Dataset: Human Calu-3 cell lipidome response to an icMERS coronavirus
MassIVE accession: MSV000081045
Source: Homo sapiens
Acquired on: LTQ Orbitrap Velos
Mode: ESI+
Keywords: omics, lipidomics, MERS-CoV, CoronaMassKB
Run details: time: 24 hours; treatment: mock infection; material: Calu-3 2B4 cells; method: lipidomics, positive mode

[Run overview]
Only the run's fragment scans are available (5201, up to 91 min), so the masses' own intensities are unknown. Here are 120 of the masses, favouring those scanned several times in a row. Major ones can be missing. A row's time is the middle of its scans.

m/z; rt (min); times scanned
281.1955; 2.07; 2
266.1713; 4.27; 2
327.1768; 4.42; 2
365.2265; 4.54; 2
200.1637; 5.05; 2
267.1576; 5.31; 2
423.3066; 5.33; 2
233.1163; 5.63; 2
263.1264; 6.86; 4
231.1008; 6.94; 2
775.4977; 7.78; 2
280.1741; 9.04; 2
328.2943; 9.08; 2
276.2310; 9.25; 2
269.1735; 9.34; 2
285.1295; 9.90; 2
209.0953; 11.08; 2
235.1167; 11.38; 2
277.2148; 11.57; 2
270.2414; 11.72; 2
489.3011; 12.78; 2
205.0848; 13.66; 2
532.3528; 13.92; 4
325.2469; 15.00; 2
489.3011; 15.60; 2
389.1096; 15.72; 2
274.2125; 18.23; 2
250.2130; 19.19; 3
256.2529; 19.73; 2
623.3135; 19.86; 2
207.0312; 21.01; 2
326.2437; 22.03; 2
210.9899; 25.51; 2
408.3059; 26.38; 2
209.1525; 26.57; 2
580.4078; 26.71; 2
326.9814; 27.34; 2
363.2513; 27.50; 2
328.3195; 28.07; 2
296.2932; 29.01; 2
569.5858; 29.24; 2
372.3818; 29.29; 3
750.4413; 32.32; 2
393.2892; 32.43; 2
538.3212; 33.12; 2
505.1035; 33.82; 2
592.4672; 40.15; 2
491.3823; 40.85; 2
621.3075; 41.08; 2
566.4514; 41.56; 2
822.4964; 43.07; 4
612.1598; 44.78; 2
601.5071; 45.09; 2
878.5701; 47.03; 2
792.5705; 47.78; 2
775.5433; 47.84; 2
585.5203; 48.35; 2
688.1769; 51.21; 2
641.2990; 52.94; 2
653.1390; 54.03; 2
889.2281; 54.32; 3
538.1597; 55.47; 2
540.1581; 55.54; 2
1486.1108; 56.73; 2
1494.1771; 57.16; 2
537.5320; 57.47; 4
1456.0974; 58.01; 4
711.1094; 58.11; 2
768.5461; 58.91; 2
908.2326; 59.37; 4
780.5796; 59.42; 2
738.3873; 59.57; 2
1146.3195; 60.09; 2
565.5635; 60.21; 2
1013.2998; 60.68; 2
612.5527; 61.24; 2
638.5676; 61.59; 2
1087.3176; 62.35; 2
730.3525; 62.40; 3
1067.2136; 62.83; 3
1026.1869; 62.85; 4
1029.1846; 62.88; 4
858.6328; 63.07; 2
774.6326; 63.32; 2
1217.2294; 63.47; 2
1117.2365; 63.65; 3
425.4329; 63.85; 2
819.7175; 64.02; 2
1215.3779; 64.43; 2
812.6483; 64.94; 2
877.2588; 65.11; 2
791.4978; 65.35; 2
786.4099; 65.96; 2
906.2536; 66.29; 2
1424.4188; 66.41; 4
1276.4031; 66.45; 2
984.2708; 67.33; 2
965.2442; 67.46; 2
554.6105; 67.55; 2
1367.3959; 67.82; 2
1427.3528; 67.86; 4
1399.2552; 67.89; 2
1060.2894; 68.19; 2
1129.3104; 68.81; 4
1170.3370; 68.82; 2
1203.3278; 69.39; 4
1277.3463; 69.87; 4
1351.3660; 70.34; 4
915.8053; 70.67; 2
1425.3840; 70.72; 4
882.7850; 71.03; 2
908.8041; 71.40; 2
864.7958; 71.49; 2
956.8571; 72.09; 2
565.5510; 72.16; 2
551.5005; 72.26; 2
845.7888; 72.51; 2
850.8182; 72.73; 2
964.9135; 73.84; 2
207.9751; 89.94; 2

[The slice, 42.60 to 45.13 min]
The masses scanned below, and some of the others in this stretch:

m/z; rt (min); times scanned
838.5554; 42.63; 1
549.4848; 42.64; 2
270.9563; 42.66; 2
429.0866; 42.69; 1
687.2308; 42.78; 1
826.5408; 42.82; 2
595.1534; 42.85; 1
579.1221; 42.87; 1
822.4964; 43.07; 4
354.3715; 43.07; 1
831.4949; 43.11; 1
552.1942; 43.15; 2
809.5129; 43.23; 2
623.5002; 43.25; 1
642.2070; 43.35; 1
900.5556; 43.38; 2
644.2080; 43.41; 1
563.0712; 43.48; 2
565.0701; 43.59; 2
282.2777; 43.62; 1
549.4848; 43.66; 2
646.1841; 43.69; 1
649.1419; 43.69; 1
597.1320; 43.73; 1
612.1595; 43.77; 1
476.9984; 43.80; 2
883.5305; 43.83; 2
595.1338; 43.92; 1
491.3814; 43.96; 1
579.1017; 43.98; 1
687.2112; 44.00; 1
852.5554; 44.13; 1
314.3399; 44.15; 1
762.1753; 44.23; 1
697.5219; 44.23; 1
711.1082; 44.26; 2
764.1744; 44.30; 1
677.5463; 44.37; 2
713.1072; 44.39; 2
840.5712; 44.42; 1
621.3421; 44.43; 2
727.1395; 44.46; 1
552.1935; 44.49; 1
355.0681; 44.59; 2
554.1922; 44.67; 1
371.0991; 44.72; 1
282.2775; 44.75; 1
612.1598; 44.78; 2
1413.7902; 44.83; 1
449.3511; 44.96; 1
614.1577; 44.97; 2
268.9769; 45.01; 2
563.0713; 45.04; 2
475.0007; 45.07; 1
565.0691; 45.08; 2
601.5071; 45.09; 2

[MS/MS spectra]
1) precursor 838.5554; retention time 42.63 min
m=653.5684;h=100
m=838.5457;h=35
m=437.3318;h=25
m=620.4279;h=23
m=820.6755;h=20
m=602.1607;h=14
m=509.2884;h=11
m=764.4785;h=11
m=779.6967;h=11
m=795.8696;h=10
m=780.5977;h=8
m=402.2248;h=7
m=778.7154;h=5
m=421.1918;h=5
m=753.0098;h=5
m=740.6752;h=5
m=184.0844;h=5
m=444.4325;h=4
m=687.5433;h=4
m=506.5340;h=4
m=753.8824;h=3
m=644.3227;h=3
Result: A weak lead: PS 40:5, C46H80NO10P, [M+H]+. A better scan would help confirm this.
Assigned peaks:
402.2248 = C16H37NO8P+
421.1918 = C26H30O3P+
509.2884 = C24H46O9P+
620.4279 = C32H63NO8P+
653.5684 = C40H77O6+

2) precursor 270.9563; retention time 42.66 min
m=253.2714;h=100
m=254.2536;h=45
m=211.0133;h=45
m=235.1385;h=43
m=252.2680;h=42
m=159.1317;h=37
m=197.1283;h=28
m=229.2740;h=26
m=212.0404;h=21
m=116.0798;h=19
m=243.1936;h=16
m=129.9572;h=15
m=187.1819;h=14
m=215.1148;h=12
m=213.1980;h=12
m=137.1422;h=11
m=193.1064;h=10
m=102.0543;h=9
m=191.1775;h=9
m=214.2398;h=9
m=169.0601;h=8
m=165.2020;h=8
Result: Not annotated.

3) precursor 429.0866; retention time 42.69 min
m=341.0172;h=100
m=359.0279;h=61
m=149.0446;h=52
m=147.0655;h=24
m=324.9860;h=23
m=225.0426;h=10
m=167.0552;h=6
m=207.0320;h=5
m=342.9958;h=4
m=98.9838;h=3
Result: Likely siloxane background ion.

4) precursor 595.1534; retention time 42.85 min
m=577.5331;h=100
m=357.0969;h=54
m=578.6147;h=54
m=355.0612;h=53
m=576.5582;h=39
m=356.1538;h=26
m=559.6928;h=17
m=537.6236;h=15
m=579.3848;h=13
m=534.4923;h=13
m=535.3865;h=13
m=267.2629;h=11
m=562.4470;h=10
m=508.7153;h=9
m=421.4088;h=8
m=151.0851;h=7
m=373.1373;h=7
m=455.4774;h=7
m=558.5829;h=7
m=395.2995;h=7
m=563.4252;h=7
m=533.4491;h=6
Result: Tentative composition C32H28NaO10+.

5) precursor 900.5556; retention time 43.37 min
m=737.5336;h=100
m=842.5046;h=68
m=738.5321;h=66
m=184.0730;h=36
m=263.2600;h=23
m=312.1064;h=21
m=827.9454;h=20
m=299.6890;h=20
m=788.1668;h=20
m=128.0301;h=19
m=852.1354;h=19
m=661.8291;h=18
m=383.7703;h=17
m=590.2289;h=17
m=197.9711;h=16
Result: Composition C47H83NO13P+; not identified further. This ion alone may not settle the call.
Assigned peaks:
184.0730 = C5H15NO4P+
312.1064 = C14H18NO7+

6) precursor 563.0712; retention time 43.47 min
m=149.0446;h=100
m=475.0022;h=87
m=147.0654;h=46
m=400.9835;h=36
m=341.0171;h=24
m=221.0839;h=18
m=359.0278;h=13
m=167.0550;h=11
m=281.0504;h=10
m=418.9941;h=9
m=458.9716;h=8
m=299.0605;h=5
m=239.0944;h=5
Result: Likely siloxane background ion.

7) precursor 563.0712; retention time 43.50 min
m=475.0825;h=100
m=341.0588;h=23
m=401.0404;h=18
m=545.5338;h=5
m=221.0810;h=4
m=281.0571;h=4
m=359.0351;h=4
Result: Likely siloxane background ion. A better scan would help confirm this.

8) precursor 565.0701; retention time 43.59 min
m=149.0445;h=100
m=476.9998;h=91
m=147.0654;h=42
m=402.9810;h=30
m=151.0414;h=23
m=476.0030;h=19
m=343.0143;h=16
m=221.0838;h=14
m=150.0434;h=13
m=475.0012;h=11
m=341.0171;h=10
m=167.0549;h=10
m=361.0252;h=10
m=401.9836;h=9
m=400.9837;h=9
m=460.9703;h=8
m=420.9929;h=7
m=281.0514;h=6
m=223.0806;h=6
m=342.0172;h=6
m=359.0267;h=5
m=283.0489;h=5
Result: Likely siloxane background ion.

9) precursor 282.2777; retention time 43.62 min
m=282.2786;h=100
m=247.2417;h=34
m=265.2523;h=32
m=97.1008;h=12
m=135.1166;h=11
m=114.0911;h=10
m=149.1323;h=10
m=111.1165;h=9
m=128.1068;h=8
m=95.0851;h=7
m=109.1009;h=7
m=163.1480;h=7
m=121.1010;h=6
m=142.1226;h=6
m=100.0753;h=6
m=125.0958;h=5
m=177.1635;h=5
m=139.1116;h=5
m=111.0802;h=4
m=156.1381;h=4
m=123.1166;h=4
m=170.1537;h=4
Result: FA 18:1 amide, C18H35NO, [M+H]+ (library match).
Assigned peaks:
95.0851 = C7H11+
97.1008 = C7H13+
100.0753 = C5H10NO+
109.1009 = C8H13+
111.0802 = C7H11O+
111.1165 = C8H15+
114.0911 = C6H12NO+
121.1010 = C9H13+
123.1166 = C9H15+
125.0958 = C8H13O+
128.1068 = C7H14NO+
135.1166 = C10H15+
139.1116 = C9H15O+
142.1226 = C8H16NO+
149.1323 = C11H17+
156.1381 = C9H18NO+
170.1537 = C10H20NO+
247.2417 = C18H31+ loss of H2O + NH3
265.2523 = C18H33O+ loss of NH3
282.2786 = C18H36NO+ (precursor)

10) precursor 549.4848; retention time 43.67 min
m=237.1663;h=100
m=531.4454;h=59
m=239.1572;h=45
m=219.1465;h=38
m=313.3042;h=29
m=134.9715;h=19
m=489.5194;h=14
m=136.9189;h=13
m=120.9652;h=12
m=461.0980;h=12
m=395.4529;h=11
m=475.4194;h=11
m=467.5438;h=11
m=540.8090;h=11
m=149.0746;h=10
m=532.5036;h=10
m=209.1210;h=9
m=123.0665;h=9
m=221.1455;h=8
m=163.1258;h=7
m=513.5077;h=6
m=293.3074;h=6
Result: Composition C35H65O4+; not identified further. A better scan would help confirm this. Some main peaks are unassigned, so the spectrum may be mixed.

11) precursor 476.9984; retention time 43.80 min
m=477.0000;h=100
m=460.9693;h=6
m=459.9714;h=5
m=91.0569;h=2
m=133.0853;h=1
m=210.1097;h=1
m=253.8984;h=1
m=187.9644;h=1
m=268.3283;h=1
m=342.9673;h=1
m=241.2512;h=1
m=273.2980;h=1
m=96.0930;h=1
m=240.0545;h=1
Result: Best formula C17H14N2O10S as [M+K]+; not identified further.
Assigned peaks:
342.9673 = C14H8KO6S+
459.9714 = C17H11KNO10S+ loss of NH3
460.9693 = C16H10KN2O10S+ loss of CH4
477.0000 = C17H14KN2O10S+ (precursor)

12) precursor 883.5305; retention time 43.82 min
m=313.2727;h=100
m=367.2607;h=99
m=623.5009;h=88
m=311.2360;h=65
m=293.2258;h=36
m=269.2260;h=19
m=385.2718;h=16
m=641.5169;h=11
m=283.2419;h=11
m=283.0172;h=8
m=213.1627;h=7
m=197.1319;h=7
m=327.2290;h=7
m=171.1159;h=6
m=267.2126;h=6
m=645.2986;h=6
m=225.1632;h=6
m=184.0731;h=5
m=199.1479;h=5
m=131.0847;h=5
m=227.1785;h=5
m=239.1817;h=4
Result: Lipid PI 38:6 (C47H79O13P, [M+H]+); chains and positions are not fixed.
Assigned peaks:
131.0847 = C10H11+
171.1159 = C13H15+
197.1319 = C15H17+
199.1479 = C15H19+
213.1627 = C16H21+
225.1632 = C17H21+
227.1785 = C17H23+
269.2260 = C20H29+
283.2419 = C21H31+
293.2258 = C22H29+
311.2360 = C22H31O+
313.2727 = C19H37O3+
327.2290 = C15H36O5P+
367.2607 = C18H40O5P+

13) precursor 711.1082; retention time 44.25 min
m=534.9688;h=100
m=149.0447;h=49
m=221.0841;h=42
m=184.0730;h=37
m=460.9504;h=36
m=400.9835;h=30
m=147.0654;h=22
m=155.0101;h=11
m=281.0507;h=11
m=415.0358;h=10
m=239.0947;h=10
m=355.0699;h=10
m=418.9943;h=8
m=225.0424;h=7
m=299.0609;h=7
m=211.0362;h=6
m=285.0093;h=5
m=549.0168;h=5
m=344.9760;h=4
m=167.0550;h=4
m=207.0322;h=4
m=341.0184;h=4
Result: Likely siloxane background ion.

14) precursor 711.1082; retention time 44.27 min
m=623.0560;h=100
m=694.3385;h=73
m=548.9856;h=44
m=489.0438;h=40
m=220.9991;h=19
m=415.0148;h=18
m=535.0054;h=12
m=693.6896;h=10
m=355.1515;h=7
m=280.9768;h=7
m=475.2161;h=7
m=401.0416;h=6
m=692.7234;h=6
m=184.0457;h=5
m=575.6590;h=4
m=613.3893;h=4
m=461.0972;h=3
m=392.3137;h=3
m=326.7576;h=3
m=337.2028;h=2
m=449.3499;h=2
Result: Likely siloxane background ion. A better scan would help confirm this.

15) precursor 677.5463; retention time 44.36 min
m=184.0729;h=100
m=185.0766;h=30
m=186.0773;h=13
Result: Likely inorganic or metal-containing ion. A better scan would help confirm this.

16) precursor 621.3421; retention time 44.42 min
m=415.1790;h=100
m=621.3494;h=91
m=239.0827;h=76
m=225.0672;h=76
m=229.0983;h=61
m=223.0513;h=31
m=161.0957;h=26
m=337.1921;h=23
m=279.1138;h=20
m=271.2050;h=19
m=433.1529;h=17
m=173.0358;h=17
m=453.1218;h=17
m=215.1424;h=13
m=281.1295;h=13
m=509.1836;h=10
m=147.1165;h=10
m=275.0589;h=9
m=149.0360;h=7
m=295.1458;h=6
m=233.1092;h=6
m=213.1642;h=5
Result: Fragments with one fitting formula: 147.1165 C11H15+.

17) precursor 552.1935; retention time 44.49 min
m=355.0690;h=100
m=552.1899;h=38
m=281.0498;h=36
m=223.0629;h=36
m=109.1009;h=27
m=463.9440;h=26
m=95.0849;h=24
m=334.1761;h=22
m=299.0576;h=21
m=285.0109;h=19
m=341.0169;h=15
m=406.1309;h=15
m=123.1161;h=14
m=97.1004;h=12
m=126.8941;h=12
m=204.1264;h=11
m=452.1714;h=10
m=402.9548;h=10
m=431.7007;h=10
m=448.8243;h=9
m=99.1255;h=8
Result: Fragments with one fitting formula: 123.1161 C9H15+, 109.1009 C8H13+, 97.1004 C7H13+, 95.0849 C7H11+.

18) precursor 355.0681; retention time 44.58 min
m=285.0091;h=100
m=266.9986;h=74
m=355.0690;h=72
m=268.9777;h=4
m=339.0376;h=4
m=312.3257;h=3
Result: Likely siloxane background ion.

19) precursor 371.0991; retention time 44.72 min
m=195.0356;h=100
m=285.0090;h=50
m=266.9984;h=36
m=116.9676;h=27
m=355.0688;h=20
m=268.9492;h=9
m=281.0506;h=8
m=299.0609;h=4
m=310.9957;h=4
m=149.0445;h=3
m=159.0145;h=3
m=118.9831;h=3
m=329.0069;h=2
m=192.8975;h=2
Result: Likely siloxane background ion.

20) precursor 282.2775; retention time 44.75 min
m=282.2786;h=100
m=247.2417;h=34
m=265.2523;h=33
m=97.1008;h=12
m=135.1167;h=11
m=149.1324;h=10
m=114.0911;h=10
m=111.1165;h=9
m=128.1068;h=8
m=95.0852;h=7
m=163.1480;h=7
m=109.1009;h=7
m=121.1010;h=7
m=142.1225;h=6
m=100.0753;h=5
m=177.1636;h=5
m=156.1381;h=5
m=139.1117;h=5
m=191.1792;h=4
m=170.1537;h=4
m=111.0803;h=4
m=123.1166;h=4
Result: [M+H]+ of FA 18:1 amide, C18H35NO; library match, given at the level the spectrum supports.
Assigned peaks:
95.0852 = C7H11+
97.1008 = C7H13+
100.0753 = C5H10NO+
109.1009 = C8H13+
111.0803 = C7H11O+
111.1165 = C8H15+
114.0911 = C6H12NO+
121.1010 = C9H13+
123.1166 = C9H15+
128.1068 = C7H14NO+
135.1167 = C10H15+
139.1117 = C9H15O+
142.1225 = C8H16NO+
149.1324 = C11H17+
156.1381 = C9H18NO+
170.1537 = C10H20NO+
247.2417 = C18H31+ loss of H2O + NH3
265.2523 = C18H33O+ loss of NH3
282.2786 = C18H36NO+ (precursor)

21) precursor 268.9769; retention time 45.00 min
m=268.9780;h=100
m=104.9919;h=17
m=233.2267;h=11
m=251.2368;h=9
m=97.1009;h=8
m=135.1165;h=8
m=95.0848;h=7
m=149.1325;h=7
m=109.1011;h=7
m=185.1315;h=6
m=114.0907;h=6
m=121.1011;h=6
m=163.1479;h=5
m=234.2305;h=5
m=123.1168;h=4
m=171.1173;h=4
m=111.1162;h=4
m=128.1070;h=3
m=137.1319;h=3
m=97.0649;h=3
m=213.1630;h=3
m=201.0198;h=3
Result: Unknown.

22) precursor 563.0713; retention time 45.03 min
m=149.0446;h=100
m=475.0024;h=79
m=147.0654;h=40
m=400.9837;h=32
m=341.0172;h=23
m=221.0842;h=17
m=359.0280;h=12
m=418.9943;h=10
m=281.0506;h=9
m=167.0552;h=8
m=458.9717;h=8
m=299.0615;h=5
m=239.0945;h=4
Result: Likely siloxane background ion.

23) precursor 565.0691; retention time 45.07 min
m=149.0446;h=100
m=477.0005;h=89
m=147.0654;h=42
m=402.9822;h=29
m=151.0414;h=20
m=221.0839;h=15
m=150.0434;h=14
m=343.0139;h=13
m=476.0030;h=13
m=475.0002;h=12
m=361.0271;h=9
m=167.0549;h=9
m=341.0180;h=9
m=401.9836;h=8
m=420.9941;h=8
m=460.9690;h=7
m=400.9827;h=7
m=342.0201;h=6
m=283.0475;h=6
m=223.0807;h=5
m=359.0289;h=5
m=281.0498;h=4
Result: Likely siloxane background ion.

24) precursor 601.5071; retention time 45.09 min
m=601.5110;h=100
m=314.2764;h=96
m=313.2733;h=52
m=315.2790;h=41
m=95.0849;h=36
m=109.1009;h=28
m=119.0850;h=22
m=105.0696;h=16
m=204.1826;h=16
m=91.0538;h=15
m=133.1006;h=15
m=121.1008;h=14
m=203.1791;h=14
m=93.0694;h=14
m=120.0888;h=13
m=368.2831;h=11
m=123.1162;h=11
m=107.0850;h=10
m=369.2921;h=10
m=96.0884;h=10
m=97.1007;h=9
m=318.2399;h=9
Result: Fragments with one fitting formula: 133.1006 C10H13+, 123.1162 C9H15+, 121.1008 C9H13+, 119.0850 C9H11+, 109.1009 C8H13+, 107.0850 C8H11+, 105.0696 C8H9+, 97.1007 C7H13+, 95.0849 C7H11+, 93.0694 C7H9+, 91.0538 C7H7+. Commonly read as 91.0538 (benzyl or tropylium), though other structures fit.

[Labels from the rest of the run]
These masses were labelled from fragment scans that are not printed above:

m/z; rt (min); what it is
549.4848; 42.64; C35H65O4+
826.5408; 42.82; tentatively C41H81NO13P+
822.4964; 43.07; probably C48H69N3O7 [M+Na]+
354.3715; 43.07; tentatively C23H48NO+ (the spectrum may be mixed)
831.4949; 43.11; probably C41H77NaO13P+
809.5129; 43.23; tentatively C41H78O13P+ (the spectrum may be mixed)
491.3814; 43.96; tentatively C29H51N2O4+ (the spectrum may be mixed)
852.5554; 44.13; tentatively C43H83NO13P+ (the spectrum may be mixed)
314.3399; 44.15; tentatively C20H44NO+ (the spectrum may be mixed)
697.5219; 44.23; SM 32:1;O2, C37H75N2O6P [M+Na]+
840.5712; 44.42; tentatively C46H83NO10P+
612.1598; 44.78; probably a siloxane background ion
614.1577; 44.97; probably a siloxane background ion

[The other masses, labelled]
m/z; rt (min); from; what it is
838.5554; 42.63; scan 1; tentatively PS 40:5, C46H80NO10P [M+H]+
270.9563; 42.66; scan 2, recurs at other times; unlabelled (perhaps background, or a peak's tail)
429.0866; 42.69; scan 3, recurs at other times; probably a siloxane background ion (perhaps background, or a peak's tail)
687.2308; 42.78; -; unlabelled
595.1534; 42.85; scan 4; tentatively C32H28NaO10+
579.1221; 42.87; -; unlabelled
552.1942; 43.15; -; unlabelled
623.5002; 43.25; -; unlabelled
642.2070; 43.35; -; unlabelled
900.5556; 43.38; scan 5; probably C47H83NO13P+
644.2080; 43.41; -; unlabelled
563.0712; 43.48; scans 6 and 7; probably a siloxane background ion
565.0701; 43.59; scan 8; probably a siloxane background ion
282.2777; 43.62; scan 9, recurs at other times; putatively FA 18:1 amide, C18H35NO [M+H]+, usually a lab contaminant (perhaps background, or a peak's tail)
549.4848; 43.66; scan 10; probably C35H65O4+ (the spectrum may be mixed)
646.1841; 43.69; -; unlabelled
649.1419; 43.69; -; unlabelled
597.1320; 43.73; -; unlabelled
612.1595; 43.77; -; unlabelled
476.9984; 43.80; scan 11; probably C17H14N2O10S [M+K]+
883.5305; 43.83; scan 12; PI 38:6, C47H79O13P [M+H]+
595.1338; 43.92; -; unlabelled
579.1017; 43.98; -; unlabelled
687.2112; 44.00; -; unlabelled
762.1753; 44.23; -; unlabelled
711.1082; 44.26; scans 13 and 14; probably a siloxane background ion
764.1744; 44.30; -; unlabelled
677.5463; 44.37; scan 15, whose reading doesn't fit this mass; unlabelled
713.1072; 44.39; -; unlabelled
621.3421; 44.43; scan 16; unlabelled
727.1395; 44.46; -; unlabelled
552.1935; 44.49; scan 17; unlabelled
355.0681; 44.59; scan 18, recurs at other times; probably a siloxane background ion (perhaps background, or a peak's tail)
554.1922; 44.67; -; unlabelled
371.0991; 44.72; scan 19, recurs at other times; probably a siloxane background ion (perhaps background, or a peak's tail)
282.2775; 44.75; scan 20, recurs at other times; putatively FA 18:1 amide, C18H35NO [M+H]+, usually a lab contaminant (perhaps background, or a peak's tail)
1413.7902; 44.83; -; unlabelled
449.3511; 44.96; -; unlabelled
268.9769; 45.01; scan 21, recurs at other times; unlabelled (perhaps background, or a peak's tail)
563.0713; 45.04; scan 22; probably a siloxane background ion
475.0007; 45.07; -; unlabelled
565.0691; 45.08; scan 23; probably a siloxane background ion
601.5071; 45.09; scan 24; unlabelled